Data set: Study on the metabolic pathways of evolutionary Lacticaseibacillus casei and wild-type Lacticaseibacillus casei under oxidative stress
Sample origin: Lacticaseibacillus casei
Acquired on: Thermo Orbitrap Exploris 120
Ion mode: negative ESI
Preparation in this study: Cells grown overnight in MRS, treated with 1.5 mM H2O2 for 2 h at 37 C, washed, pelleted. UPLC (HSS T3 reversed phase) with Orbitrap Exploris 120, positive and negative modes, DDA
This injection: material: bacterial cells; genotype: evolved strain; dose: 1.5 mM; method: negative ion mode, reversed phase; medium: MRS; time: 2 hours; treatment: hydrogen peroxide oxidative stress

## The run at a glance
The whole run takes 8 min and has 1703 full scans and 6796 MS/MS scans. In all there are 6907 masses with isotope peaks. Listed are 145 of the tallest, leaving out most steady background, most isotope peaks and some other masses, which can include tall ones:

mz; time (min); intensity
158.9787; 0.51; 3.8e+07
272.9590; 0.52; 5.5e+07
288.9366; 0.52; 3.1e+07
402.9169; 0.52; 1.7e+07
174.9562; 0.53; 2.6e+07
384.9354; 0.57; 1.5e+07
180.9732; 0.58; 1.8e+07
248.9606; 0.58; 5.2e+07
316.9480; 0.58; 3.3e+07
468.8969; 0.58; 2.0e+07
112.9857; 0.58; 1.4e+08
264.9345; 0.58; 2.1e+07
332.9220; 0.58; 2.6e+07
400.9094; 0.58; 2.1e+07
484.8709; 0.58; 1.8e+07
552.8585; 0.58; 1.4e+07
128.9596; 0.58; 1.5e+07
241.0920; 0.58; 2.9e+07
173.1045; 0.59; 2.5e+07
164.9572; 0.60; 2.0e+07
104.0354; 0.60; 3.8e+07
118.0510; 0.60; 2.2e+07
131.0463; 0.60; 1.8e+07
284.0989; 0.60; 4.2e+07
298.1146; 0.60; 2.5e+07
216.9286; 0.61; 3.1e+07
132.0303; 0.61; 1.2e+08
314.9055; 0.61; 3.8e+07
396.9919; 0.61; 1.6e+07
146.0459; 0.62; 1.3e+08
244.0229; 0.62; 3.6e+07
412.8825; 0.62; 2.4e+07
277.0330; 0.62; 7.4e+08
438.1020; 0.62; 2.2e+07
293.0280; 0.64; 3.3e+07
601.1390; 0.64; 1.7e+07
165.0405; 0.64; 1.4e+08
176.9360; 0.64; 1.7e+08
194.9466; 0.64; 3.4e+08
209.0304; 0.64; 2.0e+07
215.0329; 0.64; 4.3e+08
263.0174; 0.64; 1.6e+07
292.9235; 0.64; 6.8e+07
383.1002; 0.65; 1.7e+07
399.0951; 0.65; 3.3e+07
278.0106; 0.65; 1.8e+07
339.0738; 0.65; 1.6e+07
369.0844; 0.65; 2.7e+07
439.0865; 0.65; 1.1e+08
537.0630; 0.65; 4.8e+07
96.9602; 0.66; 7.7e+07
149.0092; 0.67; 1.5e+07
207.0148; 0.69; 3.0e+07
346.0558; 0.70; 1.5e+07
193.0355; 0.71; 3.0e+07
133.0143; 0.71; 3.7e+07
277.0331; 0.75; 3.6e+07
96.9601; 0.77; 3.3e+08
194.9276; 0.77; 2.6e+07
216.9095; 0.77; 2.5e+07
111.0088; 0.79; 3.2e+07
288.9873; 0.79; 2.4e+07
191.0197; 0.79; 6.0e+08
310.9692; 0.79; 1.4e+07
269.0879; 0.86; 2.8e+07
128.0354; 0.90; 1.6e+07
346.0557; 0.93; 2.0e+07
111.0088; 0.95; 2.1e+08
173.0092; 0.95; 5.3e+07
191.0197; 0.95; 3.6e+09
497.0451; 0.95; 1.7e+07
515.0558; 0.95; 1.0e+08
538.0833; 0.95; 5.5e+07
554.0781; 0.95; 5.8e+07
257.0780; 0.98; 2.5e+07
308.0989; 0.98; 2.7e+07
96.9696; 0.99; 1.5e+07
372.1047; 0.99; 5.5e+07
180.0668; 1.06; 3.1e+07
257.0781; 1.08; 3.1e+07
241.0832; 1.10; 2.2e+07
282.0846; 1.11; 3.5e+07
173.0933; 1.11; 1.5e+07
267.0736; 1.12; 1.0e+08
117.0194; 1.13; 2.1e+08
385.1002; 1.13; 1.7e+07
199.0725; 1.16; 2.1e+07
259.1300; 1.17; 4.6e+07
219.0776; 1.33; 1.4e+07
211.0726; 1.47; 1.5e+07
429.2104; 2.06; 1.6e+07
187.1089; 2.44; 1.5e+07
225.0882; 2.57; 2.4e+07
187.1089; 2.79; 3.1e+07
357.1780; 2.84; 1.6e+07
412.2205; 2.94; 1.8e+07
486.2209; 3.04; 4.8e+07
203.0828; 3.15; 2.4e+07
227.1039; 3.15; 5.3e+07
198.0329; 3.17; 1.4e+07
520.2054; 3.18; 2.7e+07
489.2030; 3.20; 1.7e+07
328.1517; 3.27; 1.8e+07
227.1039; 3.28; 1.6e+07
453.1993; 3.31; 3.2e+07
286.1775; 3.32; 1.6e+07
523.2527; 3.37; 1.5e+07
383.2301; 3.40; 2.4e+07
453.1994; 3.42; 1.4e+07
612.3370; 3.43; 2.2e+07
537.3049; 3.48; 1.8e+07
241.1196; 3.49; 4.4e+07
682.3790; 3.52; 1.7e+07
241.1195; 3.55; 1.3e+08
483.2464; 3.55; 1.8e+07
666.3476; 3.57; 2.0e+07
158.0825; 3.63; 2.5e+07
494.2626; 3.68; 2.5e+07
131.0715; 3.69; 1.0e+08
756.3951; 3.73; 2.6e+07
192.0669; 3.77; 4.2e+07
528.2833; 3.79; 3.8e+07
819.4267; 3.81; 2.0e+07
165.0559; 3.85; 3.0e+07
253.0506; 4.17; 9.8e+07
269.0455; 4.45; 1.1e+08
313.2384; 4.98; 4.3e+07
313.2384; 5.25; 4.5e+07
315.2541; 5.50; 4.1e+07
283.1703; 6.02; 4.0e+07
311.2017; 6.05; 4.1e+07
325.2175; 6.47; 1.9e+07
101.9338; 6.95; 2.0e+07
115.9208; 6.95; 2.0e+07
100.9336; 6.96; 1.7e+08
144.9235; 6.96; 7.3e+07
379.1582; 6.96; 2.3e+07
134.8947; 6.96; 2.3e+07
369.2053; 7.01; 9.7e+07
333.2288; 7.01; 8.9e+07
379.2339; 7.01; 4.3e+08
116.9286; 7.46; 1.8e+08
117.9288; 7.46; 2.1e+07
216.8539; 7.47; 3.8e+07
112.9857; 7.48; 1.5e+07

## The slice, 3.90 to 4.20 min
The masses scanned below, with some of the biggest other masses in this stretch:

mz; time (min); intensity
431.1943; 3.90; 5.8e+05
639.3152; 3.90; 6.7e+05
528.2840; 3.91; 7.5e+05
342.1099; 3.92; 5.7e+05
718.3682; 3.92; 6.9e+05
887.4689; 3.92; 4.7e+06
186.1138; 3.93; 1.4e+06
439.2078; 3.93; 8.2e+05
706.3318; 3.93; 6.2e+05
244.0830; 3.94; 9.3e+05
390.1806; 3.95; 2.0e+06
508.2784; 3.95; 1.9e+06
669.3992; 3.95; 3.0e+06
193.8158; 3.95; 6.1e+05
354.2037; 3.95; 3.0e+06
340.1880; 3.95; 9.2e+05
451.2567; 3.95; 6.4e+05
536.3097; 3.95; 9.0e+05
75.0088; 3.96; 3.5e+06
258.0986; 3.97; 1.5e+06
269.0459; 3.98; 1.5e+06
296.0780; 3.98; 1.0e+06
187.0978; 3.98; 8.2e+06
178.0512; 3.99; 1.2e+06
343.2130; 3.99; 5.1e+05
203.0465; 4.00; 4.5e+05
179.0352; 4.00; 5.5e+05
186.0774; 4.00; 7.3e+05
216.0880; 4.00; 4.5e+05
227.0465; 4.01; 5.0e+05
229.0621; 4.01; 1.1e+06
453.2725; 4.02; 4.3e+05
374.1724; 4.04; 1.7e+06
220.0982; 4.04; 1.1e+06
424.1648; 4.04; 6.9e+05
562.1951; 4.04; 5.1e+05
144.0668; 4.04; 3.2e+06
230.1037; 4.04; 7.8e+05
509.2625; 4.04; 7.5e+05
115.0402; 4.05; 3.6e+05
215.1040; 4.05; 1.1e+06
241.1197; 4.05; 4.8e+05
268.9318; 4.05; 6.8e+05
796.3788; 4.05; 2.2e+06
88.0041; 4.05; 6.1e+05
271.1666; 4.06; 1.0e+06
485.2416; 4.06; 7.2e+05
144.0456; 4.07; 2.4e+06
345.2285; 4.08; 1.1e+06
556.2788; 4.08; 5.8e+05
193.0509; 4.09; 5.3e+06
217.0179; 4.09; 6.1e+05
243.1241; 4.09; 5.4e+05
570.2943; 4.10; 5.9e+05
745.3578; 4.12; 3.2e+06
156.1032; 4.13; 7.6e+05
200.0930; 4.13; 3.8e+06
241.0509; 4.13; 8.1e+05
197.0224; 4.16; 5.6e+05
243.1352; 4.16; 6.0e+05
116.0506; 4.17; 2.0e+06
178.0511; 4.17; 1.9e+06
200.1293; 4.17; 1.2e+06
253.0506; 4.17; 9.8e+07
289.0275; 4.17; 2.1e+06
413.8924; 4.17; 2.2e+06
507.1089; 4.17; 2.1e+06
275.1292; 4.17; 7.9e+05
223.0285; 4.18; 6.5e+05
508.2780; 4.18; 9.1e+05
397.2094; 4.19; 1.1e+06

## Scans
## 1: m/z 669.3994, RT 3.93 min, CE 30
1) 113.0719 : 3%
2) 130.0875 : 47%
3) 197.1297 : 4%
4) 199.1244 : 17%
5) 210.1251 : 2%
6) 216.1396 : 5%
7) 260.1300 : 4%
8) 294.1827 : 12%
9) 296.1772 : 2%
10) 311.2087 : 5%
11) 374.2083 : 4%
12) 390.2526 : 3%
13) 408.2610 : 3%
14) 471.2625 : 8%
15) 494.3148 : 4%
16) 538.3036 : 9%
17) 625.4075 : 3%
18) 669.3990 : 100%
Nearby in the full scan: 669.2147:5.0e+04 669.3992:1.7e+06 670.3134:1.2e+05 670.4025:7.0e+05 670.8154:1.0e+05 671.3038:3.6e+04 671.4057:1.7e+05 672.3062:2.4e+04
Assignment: Ion C35H53N6O7-, likely [M-H]- of C35H54N6O7; structure open. Class: Polypeptides.
Assigned peaks:
  669.3990 C35H53N6O7- (precursor)
  625.4075 C34H53N6O5- (CO2 lost)
  538.3036 C29H40N5O5-
  494.3148 C28H40N5O3-
  471.2625 C25H35N4O5-
  408.2610 C20H34N5O4-
  374.2083 C20H28N3O4-
  296.1772 C18H22N3O-
  294.1827 C15H24N3O3-
  260.1300 C15H18NO3-
  216.1396 C14H18NO-
  210.1251 C10H16N3O2-
  199.1244 C13H15N2-
  197.1297 C10H17N2O2-
  130.0875 C6H12NO2-
  113.0719 C5H9N2O-
Candidates for C35H54N6O7 [M-H]-, with the chance of each:
  13% CC(C)CC(NC(=O)C(Cc1ccccc1)NC(=O)C1CCCN1C(=O)C1CCCN1C(=O)C(NC(=O)C(N)C(C)C)C(C)C)C(=O)O
  3% CCC(C)C(NC(=O)C(Cc1ccccc1)NC(=O)C1CCCN1C(=O)C1CCCN1C(=O)C(NC(=O)C(N)C(C)C)C(C)C)C(=O)O (in silico)
  84% none of these

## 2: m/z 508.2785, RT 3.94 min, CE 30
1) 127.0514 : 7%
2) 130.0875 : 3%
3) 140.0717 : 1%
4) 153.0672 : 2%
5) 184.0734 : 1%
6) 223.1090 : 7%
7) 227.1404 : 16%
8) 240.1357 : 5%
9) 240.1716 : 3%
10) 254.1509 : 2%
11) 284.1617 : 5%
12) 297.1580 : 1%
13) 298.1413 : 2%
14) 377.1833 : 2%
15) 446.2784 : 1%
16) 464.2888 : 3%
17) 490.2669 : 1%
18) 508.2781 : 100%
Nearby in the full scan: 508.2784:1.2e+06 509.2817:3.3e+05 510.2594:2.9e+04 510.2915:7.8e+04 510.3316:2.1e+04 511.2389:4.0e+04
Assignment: Composition C24H38N5O7-; not identified further. Class: Polypeptides.
Assigned peaks:
  508.2781 C24H38N5O7- (precursor)
  490.2669 C24H36N5O6- (H2O lost)
  464.2888 C23H38N5O5- (CO2 lost)
  446.2784 C23H36N5O4- (CH2O3 lost)
  377.1833 C18H25N4O5-
  298.1413 C13H20N3O5-
  284.1617 C13H22N3O4-
  254.1509 C12H20N3O3-
  240.1716 C12H22N3O2-
  240.1357 C11H18N3O3-
  227.1404 C11H19N2O3-
  223.1090 C11H15N2O3-
  184.0734 C7H10N3O3-
  153.0672 C7H9N2O2-
  140.0717 C7H10NO2-
  130.0875 C6H12NO2-
  127.0514 C5H7N2O2-

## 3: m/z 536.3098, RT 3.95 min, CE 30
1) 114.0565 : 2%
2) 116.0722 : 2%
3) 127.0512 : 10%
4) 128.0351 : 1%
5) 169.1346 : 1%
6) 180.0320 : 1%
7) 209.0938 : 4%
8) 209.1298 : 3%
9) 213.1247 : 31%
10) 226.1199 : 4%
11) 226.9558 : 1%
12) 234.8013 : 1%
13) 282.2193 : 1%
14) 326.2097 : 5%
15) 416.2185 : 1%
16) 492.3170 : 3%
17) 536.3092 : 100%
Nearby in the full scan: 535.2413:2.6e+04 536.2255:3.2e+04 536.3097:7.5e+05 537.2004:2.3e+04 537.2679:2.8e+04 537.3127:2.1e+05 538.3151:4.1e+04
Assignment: Ion C26H42N5O7-, likely [M-H]- of C26H43N5O7; structure open.
Assigned peaks:
  536.3092 C26H42N5O7- (precursor)
  416.2185 C22H30N3O5-
  326.2097 C18H30O5-•
  282.2193 C15H28N3O2-
  226.1199 C10H16N3O3-
  213.1247 C10H17N2O3-
  209.1298 C11H17N2O2-
  209.0938 C10H13N2O3-
  169.1346 C9H17N2O-
  128.0351 C5H6NO3-
  127.0512 C5H7N2O2-
  116.0722 C5H10NO2-
  114.0565 C5H8NO2-

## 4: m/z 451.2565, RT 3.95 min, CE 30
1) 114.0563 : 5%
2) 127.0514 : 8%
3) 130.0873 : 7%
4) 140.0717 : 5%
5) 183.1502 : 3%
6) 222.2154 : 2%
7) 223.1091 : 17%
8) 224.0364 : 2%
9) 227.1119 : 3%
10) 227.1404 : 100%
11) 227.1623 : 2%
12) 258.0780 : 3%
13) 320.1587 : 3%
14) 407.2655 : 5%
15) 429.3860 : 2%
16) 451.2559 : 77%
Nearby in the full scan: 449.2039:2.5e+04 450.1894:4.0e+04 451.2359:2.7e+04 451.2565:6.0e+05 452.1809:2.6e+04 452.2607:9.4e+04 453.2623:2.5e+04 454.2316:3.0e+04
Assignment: Ion C22H35N4O6-, likely [M-H]- of C22H36N4O6; structure open. Class: Polypeptides.
Assigned peaks:
  451.2559 C22H35N4O6- (precursor)
  407.2655 C21H35N4O4- (CO2 lost)
  227.1404 C11H19N2O3-
  223.1091 C11H15N2O3-
  140.0717 C7H10NO2-
  130.0873 C6H12NO2-
  127.0514 C5H7N2O2-
  114.0563 C5H8NO2-

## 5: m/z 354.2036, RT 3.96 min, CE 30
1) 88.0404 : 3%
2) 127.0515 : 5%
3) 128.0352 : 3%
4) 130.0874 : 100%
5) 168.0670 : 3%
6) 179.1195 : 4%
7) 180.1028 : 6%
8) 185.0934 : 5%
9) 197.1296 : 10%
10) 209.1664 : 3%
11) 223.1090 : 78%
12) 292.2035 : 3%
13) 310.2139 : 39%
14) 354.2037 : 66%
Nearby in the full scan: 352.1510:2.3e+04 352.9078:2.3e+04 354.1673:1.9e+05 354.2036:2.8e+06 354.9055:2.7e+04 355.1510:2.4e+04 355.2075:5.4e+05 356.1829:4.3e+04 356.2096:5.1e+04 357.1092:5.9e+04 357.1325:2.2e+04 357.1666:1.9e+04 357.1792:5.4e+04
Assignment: Composition C17H28N3O5-; not identified further.
Assigned peaks:
  354.2037 C17H28N3O5- (precursor)
  310.2139 C16H28N3O3- (CO2 lost)
  223.1090 C11H15N2O3-
  197.1296 C10H17N2O2-
  185.0934 C8H13N2O3-
  180.1028 C10H14NO2-
  179.1195 C10H15N2O-
  130.0874 C6H12NO2-
  127.0515 C5H7N2O2-

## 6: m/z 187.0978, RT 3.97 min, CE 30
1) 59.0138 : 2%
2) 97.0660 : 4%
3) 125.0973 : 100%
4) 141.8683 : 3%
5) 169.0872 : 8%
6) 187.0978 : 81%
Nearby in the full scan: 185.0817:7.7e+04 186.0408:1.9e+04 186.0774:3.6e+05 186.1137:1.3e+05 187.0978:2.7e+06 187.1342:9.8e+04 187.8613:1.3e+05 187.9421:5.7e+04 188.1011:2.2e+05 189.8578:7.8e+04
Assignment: Ion C9H15O4-, likely [M-H]- of C9H16O4; structure open.
Assigned peaks:
  187.0978 C9H15O4- (precursor)
  169.0872 C9H13O3- (H2O lost)
  125.0973 C8H13O- (CH2O3 lost)
Candidates for C9H16O4 [M-H]-, with the chance of each:
  29% Azelaic acid, O=C(O)CCCCCCCC(=O)O
  71% none of these

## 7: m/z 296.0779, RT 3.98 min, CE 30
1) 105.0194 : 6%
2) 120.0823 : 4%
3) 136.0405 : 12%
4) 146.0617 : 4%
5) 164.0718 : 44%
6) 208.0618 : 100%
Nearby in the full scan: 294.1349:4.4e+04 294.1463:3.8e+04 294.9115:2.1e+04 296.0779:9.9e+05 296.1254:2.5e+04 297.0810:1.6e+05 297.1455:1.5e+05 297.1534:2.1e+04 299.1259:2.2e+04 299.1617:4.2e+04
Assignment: Ion C13H14NO7-, likely [M-H]- of C13H15NO7; structure open. Class: Carboxylic acids and derivatives.
Assigned peaks:
  208.0618 C10H10NO4- (C3H4O3 lost)
  164.0718 C9H10NO2-
  136.0405 C7H6NO2-
  120.0823 C8H10N-
  105.0194 C3H5O4-

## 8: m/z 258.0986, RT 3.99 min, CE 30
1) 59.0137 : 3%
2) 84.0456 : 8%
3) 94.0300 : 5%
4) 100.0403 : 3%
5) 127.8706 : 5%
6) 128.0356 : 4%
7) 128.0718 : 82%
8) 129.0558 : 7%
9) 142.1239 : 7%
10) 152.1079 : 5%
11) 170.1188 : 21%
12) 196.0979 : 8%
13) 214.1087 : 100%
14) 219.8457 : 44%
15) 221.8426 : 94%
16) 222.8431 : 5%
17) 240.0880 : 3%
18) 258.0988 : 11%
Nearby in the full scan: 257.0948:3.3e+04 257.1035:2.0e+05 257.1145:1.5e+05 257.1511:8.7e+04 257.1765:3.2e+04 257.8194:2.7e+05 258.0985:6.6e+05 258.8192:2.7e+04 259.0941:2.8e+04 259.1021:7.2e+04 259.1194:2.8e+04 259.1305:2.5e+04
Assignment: Composition C11H16NO6-; not identified further. Class: Carboxylic acids and derivatives.
Assigned peaks:
  258.0988 C11H16NO6- (precursor)
  214.1087 C10H16NO4- (CO2 lost)
  196.0979 C10H14NO3- (CH2O3 lost)
  170.1188 C9H16NO2- (C2O4 lost)
  152.1079 C9H14NO-
  142.1239 C8H16NO-
  129.0558 C6H9O3-
  128.0718 C6H10NO2-
  94.0300 C5H4NO-
  84.0456 C4H6NO-

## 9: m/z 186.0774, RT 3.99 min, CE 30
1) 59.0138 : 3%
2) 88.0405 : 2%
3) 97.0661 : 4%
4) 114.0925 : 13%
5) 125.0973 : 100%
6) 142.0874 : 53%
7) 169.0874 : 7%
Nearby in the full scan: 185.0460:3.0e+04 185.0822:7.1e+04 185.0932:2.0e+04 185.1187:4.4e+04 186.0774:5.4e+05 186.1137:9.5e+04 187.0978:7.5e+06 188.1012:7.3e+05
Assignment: Best ion formula, uncertain: C8H12NO4-. Much of the strong signal is not assigned to this ion.

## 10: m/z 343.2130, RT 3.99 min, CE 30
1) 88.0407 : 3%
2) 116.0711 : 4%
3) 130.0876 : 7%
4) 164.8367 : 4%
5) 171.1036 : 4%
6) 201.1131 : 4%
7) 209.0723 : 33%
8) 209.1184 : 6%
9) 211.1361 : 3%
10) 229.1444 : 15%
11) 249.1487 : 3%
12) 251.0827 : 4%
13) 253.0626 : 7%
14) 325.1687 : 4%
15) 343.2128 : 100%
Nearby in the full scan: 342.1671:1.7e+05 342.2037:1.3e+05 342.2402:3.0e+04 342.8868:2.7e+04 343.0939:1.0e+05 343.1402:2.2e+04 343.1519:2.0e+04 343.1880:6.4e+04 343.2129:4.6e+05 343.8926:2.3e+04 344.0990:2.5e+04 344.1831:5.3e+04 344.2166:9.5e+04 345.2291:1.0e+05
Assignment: Ion C18H31O6-, likely [M-H]- of C18H32O6; structure open.

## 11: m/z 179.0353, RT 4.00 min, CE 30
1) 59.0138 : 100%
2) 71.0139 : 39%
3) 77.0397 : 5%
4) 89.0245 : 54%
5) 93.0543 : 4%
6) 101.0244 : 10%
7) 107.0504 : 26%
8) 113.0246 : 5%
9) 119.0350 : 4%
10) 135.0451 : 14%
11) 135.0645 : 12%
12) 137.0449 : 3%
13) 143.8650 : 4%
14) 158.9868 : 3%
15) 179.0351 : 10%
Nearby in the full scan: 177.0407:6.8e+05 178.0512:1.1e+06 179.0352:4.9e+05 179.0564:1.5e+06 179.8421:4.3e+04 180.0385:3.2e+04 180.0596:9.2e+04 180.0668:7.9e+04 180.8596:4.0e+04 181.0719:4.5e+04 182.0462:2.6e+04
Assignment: Composition C9H7O4-; not identified further.
Assigned peaks:
  179.0351 C9H7O4- (precursor)
  135.0451 C8H7O2- (CO2 lost)
  113.0246 C5H5O3- (C4H2O lost)
  107.0504 C7H7O- (C2O3 lost)
  77.0397 C6H5-
  71.0139 C3H3O2-
  59.0138 C2H3O2-

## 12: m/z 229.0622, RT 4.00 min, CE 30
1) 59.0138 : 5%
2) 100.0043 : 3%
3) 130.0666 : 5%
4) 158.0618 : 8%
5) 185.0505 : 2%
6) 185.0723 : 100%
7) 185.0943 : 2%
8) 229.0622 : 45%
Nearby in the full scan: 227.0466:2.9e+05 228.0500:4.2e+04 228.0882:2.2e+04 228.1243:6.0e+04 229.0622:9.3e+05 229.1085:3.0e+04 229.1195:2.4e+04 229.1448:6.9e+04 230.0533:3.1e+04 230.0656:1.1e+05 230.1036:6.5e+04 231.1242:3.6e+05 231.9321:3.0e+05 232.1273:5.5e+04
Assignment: Ion C12H9N2O3-, likely [M-H]- of C12H10N2O3; structure open.
Assigned peaks:
  229.0622 C12H9N2O3- (precursor)
  185.0723 C11H9N2O- (CO2 lost)
  158.0618 C10H8NO- (C2HNO2 lost)
  130.0666 C9H8N- (C3HNO3 lost)
  59.0138 C2H3O2-
Candidates for C12H10N2O3 [M-H]-, with the chance of each:
  25% O=C1NC(C(=O)O)Cc2c[nH]c3cccc1c23
  21% O=C1NC(C(=O)O)Cc2c1[nH]c1ccccc21
  54% none of these

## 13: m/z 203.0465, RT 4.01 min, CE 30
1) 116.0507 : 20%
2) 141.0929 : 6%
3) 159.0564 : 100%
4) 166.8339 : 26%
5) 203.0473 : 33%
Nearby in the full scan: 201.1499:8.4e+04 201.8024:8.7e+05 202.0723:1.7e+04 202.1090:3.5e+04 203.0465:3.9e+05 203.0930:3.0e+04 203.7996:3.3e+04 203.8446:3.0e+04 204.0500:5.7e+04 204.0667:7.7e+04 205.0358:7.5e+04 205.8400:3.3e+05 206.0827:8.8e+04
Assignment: Ion C10H7N2O3-, likely [M-H]- of C10H8N2O3; structure open.
Assigned peaks:
  203.0473 C10H7N2O3- (precursor)
  159.0564 C9H7N2O- (CO2 lost)
  116.0507 C8H6N- (C2HNO3 lost)
Candidates for C10H8N2O3 [M-H]-, with the chance of each:
  10% 6-carbamoyl-1H-indole-2-carboxylic acid, NC(=O)c1ccc2cc(C(=O)O)[nH]c2c1
  4% 5-carbamoyl-1H-indole-2-carboxylic acid, NC(=O)c1ccc2[nH]c(C(=O)O)cc2c1
  86% none of these

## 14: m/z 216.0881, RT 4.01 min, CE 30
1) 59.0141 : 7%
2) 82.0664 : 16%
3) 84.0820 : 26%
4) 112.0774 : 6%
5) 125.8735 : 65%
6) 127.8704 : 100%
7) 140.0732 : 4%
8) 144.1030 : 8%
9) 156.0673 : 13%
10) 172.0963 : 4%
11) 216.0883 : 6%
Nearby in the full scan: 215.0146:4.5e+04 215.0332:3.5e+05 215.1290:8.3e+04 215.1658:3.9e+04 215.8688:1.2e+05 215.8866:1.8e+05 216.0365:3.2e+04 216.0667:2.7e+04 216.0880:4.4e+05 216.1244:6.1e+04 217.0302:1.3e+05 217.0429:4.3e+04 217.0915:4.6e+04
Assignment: Composition C9H14NO5-; not identified further. Much of the strong signal is not assigned to this ion. The spectrum may be mixed.

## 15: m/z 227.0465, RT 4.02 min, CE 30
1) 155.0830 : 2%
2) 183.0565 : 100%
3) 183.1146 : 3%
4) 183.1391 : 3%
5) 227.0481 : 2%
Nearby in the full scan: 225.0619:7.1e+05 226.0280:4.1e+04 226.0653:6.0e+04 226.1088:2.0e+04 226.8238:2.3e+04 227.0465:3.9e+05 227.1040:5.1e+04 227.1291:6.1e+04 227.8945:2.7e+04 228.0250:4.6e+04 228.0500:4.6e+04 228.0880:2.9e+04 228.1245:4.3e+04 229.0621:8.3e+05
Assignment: Ion C12H7N2O3-, likely [M-H]- of C12H8N2O3; structure open.
Assigned peaks:
  227.0481 C12H7N2O3- (precursor)
  183.0565 C11H7N2O- (CO2 lost)
Candidates for C12H8N2O3 [M-H]-, with the chance of each:
  9% 1-hydroxy-9H-pyrido[3,4-b]indole-3-carboxylic acid, O=C(O)c1cc2c([nH]c3ccccc32)c(O)n1
  4% 4-oxo-1,5-dihydropyrido[3,2-b]indole-2-carboxylic acid, O=C(O)c1cc(=O)c2[nH]c3ccccc3c2[nH]1
  87% none of these

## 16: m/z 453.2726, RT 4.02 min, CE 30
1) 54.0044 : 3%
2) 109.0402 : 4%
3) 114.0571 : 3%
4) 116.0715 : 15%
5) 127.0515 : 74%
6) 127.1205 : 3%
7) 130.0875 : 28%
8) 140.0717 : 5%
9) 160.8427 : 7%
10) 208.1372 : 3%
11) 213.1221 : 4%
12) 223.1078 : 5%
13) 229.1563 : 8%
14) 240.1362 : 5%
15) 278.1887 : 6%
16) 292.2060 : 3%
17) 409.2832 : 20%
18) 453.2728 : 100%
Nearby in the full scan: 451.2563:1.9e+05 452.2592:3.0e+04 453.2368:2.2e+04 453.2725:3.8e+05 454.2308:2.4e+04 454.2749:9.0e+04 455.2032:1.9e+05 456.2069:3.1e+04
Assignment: Ion C22H37N4O6-, likely [M-H]- of C22H38N4O6; structure open.
Assigned peaks:
  453.2728 C22H37N4O6- (precursor)
  409.2832 C21H37N4O4- (CO2 lost)
  240.1362 C11H18N3O3-
  229.1563 C11H21N2O3-
  140.0717 C7H10NO2-
  130.0875 C6H12NO2-
  127.0515 C5H7N2O2-
  116.0715 C5H10NO2-
  109.0402 C5H5N2O-

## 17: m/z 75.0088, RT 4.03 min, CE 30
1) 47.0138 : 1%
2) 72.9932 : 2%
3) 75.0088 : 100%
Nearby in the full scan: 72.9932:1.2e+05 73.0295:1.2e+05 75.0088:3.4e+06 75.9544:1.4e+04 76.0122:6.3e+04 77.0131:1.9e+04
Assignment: Composition C2H3O3-; not identified further. May be an in-source fragment.

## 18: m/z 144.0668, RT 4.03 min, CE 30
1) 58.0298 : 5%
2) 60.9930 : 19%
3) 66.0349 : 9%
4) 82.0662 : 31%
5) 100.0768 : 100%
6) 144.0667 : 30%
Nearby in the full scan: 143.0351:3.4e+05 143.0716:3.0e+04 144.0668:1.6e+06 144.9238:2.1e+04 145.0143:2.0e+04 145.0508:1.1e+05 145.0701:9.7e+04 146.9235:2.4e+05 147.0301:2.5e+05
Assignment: Ion C6H10NO3-, likely [M-H]- of C6H11NO3; structure open.
Assigned peaks:
  144.0667 C6H10NO3- (precursor)
  100.0768 C5H10NO- (CO2 lost)
  82.0662 C5H8N- (CH2O3 lost)
  66.0349 C4H4N- (C2H6O3 lost)
  60.9930 CHO3- (C5H9N lost)
  58.0298 C2H4NO- (C4H6O2 lost)
Candidates for C6H11NO3 [M-H]-, with the chance of each:
  37% 2-(hydroxyimino)isohexanoic acid, CC(C)CC(=NO)C(=O)O
  63% none of these

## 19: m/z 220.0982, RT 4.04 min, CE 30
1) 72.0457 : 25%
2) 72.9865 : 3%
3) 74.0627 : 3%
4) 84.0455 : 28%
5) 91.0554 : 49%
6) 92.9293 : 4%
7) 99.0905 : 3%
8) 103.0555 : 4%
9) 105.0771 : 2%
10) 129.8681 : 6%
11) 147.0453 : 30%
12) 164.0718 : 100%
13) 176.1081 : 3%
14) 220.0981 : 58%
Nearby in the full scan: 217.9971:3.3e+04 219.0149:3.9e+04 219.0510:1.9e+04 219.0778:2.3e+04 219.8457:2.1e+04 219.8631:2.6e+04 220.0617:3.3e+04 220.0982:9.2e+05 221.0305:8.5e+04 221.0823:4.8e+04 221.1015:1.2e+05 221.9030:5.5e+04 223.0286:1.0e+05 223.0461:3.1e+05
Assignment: 3-phenyl-2-(propanoylamino)propanoic acid, CCC(=O)NC(Cc1ccccc1)C(=O)O; C12H15NO3, [M-H]-. No standard was run. Class: Carboxylic acids and derivatives.
Assigned peaks:
  220.0981 C12H14NO3- (precursor)
  164.0718 C9H10NO2- (*NC(Cc1ccccc1)C(=O)O)
  147.0453 C9H7O2- (*C(Cc1ccccc1)C(=O)O)
  91.0554 C7H7- (*Cc1ccccc1)
  84.0455 C4H6NO-
  72.0457 C3H6NO-
Candidates for C12H15NO3 [M-H]-, with the chance of each:
  92% 3-phenyl-2-(propanoylamino)propanoic acid, CCC(=O)NC(Cc1ccccc1)C(=O)O
  8% none of these

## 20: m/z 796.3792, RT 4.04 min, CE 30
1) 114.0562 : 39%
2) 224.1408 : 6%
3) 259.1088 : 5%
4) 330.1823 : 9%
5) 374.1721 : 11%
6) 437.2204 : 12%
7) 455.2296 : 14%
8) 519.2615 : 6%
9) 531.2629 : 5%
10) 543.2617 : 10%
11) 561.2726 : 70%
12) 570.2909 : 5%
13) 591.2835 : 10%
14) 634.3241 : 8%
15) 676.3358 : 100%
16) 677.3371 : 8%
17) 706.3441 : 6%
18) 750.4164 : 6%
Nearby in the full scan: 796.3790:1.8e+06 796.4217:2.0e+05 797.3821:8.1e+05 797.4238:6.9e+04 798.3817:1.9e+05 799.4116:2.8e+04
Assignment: Ion C40H54N5O12-, likely [M-H]- of C40H55N5O12; structure open.
Assigned peaks:
  591.2835 C32H39N4O7-
  437.2204 C24H29N4O4-
  374.1721 C19H24N3O5-
  330.1823 C18H24N3O3-
  259.1088 C14H15N2O3-
  224.1408 C11H18N3O2-
  114.0562 C5H8NO2-

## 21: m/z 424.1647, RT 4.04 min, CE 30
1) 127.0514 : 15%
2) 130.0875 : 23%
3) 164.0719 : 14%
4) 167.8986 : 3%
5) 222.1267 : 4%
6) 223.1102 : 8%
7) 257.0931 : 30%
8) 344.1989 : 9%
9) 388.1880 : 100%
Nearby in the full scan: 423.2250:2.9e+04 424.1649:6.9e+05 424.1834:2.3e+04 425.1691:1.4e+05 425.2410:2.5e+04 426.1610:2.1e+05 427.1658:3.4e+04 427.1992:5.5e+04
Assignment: Best ion formula, uncertain: C20H27ClN3O5-.
Assigned peaks:
  388.1880 C20H26N3O5- (HCl lost)
  344.1989 C19H26N3O3- (CHClO2 lost)
  257.0931 C14H13N2O3-
  223.1102 C10H20ClO3-
  164.0719 C9H10NO2-
  130.0875 C6H12NO2-
  127.0514 C5H7N2O2-

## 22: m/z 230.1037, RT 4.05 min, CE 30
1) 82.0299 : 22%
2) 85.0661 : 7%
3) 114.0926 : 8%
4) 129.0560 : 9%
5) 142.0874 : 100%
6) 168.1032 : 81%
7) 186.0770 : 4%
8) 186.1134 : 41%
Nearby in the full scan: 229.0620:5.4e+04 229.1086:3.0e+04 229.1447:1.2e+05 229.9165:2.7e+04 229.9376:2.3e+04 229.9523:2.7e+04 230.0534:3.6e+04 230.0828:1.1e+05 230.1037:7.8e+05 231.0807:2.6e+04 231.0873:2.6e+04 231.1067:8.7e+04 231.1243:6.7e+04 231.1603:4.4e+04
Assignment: Ion C10H16NO5-, likely [M-H]- of C10H17NO5; structure open. Class: Carboxylic acids and derivatives.
Assigned peaks:
  186.1134 C9H16NO3- (CO2 lost)
  186.0770 C8H12NO4- (C2H4O lost)
  168.1032 C9H14NO2- (CH2O3 lost)
  142.0874 C7H12NO2- (C3H4O3 lost)
  129.0560 C6H9O3-
  114.0926 C6H12NO-
  85.0661 C5H9O-
  82.0299 C4H4NO-

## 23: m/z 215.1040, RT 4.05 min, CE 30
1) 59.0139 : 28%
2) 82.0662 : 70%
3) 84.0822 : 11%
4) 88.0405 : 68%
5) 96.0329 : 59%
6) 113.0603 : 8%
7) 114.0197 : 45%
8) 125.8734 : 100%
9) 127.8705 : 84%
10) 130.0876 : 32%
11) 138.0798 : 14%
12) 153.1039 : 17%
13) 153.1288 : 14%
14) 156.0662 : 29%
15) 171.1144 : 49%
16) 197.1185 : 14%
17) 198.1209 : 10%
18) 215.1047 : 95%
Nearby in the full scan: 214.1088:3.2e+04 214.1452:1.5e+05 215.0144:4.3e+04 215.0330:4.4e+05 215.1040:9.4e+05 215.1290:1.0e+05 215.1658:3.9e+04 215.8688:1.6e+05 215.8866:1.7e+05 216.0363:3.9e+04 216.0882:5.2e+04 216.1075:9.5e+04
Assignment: Ion C9H15N2O4-, likely [M-H]- of C9H16N2O4; structure open. Class: Carboxylic acids and derivatives. The spectrum may be mixed.
Assigned peaks:
  215.1047 C9H15N2O4- (precursor)
  171.1144 C8H15N2O2- (CO2 lost)
  156.0662 C7H10NO3- (C2H5NO lost)
  153.1039 C8H13N2O- (CH2O3 lost)
  138.0798 C7H10N2O-•
  130.0876 C6H12NO2- (C3H3NO2 lost)
  114.0197 C4H4NO3-
  113.0603 C6H9O2-
  96.0329 C4H4N2O-•
  88.0405 C3H6NO2-
  84.0822 C5H10N-
  82.0662 C5H8N-
  59.0139 C2H3O2-
Candidates for C9H16N2O4 [M-H]-, with the chance of each:
  15% CC(C)CC(=NO)C(=O)NC(C)C(=O)O (in silico)
  85% none of these

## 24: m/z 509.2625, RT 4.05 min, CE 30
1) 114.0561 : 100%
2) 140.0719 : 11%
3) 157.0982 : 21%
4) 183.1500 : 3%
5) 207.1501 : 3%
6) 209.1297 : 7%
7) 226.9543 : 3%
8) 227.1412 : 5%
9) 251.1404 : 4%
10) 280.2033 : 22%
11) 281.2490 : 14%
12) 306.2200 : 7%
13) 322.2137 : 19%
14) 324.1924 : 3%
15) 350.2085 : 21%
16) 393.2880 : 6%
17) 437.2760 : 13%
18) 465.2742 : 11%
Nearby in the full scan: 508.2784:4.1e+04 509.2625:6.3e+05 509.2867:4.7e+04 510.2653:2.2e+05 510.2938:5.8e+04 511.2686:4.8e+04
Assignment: Ion C24H37N4O8-, likely [M-H]- of C24H38N4O8; structure open. Class: Carboxylic acids and derivatives.
Assigned peaks:
  437.2760 C22H37N4O5- (C2O3 lost)
  393.2880 C21H37N4O3-
  350.2085 C18H28N3O4-
  322.2137 C17H28N3O3-
  281.2490 C18H33O2-
  280.2033 C15H26N3O2-
  251.1404 C13H19N2O3-
  209.1297 C11H17N2O2-
  157.0982 C7H13N2O2-
  140.0719 C7H10NO2-
  114.0561 C5H8NO2-

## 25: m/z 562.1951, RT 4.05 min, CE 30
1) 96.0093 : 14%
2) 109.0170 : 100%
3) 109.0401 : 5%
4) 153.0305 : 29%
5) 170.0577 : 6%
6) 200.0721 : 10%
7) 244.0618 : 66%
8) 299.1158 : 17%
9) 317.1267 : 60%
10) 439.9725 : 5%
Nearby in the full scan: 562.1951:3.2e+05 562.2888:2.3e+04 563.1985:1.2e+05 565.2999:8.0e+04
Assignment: Best ion formula, uncertain: C28H28N5O8-. This ion alone may not settle the call.
Assigned peaks:
  299.1158 C15H15N4O3-
  244.0618 C13H10NO4-
  200.0721 C12H10NO2-
  170.0577 C6H8N3O3-
  153.0305 C6H5N2O3-
  109.0401 C5H5N2O-
  109.0170 C5H3NO2-•
  96.0093 C4H2NO2-

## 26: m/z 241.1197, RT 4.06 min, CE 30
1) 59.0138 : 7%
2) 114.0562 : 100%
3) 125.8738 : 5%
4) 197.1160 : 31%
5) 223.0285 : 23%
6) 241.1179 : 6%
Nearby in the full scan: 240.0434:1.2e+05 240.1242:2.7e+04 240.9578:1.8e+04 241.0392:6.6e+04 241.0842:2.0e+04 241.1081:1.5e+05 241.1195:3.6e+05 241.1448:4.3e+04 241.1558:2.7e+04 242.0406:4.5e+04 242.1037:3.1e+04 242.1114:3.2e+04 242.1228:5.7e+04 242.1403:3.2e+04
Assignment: Ion C11H17N2O4-, likely [M-H]- of C11H18N2O4; structure open. Class: Carboxylic acids and derivatives.
Assigned peaks:
  241.1179 C11H17N2O4- (precursor)
  114.0562 C5H8NO2-
  59.0138 C2H3O2-
Candidates for C11H18N2O4 [M-H]-, with the chance of each:
  4% 2-[cyclopropyl(oxan-4-ylcarbamoyl)amino]acetic acid, O=C(O)CN(C(=O)NC1CCOCC1)C1CC1
  4% 2-[cyclopropyl(oxan-3-ylcarbamoyl)amino]acetic acid, O=C(O)CN(C(=O)NC1CCCOC1)C1CC1
  3% CC(=O)NC(C)(C)C(=O)N1CCCC1C(=O)O (in silico)
  89% none of these

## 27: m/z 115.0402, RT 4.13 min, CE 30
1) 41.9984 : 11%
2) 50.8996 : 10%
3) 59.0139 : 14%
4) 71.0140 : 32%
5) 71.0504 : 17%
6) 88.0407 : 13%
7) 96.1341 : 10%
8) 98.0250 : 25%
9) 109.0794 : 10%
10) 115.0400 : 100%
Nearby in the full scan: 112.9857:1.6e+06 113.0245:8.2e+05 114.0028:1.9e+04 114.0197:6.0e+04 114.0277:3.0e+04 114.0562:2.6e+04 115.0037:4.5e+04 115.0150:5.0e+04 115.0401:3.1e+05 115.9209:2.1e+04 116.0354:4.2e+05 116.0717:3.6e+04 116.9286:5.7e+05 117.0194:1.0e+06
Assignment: Composition C5H7O3-; not identified further. A better scan would help confirm this.

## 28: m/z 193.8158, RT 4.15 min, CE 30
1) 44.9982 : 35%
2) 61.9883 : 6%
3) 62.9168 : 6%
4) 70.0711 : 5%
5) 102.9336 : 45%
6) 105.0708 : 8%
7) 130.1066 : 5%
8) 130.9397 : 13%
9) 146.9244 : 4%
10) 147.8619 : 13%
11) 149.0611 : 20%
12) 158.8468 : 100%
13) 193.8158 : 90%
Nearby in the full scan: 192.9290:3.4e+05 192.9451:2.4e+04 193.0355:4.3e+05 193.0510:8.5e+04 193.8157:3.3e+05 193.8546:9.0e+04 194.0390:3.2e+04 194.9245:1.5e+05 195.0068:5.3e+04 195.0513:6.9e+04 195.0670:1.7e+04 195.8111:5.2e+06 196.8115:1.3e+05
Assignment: Reads as inorganic or metal-containing ion. A better scan would help confirm this. The spectrum may be mixed.

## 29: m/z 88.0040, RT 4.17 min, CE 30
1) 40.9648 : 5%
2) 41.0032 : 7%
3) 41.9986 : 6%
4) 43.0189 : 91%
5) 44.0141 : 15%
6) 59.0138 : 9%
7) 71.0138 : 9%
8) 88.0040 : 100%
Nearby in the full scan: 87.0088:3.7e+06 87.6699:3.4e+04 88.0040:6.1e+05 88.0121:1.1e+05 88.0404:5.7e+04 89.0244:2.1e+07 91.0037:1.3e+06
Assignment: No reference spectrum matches. Formula: undetermined. Neutral losses: CO2 to 44.0141. By mass alone: 41.0032 C2HO-.

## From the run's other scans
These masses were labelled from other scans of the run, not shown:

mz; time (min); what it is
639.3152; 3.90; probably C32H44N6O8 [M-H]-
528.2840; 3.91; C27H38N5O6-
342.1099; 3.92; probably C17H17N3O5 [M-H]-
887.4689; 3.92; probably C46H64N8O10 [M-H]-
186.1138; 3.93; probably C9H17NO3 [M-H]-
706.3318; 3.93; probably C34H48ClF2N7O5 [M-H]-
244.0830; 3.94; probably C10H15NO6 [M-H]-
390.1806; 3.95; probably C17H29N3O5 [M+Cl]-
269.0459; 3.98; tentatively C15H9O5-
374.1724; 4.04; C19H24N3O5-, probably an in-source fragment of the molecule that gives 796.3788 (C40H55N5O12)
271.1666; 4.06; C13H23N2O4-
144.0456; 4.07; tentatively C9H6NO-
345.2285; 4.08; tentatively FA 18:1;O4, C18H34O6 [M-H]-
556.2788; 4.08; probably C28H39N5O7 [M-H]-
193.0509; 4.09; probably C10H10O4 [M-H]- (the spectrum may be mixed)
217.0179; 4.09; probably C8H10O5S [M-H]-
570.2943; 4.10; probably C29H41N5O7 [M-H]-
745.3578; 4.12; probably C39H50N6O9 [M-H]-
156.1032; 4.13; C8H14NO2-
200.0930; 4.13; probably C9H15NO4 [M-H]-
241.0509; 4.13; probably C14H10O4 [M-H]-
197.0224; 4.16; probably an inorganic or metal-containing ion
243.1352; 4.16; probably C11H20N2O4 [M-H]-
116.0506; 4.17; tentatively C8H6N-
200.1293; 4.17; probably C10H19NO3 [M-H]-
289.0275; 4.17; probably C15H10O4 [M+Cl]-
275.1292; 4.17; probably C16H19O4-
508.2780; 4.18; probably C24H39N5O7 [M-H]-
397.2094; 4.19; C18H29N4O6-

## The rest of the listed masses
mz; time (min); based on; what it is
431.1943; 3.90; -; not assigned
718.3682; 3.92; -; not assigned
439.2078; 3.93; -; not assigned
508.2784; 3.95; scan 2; C24H38N5O7-
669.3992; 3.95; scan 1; probably C35H54N6O7 [M-H]-
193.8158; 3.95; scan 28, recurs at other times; probably an inorganic or metal-containing ion (perhaps background, or a peak's tail)
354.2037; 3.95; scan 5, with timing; probably [M-H]- of the molecule that gives 390.1806 (C17H29N3O5)
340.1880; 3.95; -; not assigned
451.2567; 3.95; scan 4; probably C22H36N4O6 [M-H]-
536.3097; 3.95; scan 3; probably C26H43N5O7 [M-H]-
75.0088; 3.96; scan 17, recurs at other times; probably C2H3O3- (perhaps background, or a peak's tail)
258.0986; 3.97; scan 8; C11H16NO6-
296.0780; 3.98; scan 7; probably C13H15NO7 [M-H]-
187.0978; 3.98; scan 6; probably C9H16O4 [M-H]-
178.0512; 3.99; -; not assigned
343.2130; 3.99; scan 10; probably C18H32O6 [M-H]-
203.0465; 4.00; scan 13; probably C10H8N2O3 [M-H]-
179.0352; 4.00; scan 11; C9H7O4-
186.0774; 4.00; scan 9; tentatively C8H12NO4- (the spectrum may be mixed)
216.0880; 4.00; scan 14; probably C9H14NO5- (the spectrum may be mixed)
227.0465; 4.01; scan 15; probably C12H8N2O3 [M-H]-
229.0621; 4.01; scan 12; probably C12H10N2O3 [M-H]-
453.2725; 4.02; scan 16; probably C22H38N4O6 [M-H]-
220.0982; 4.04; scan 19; 3-phenyl-2-(propanoylamino)propanoic acid, C12H15NO3 [M-H]-
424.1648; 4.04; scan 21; tentatively C20H27ClN3O5-
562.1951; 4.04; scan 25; tentatively C28H28N5O8-
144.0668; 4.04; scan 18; probably C6H11NO3 [M-H]-
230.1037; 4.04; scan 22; probably C10H17NO5 [M-H]-
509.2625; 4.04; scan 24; probably C24H38N4O8 [M-H]-
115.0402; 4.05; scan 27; probably C5H7O3-
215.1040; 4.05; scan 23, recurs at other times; probably C9H16N2O4 [M-H]- (the spectrum may be mixed) (perhaps background, or a peak's tail)
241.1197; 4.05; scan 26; probably C11H18N2O4 [M-H]-
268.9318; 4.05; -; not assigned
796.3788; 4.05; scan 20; probably C40H55N5O12 [M-H]-
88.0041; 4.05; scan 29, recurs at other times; not assigned (perhaps background, or a peak's tail)
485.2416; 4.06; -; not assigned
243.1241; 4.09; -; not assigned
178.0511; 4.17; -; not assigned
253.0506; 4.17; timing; probably [M-H]- of the molecule that gives 289.0275 (C15H10O4)
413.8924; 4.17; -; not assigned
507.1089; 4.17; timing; probably [2M-H]- of the molecule that gives 289.0275 (C15H10O4)
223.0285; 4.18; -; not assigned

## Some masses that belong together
- At 3.95 min, 2 masses probably come from one molecule, C17H29N3O5: 390.1806 [M+Cl]- and 354.2037 [M-H]-.
- At 4.05 min, 2 masses probably come from one molecule, C40H55N5O12: 796.3788 [M-H]- and 374.1724 fragment.
- At 4.17 min, 3 masses probably come from one molecule, C15H10O4: 289.0275 [M+Cl]-, 253.0506 [M-H]- and 507.1089 [2M-H]-.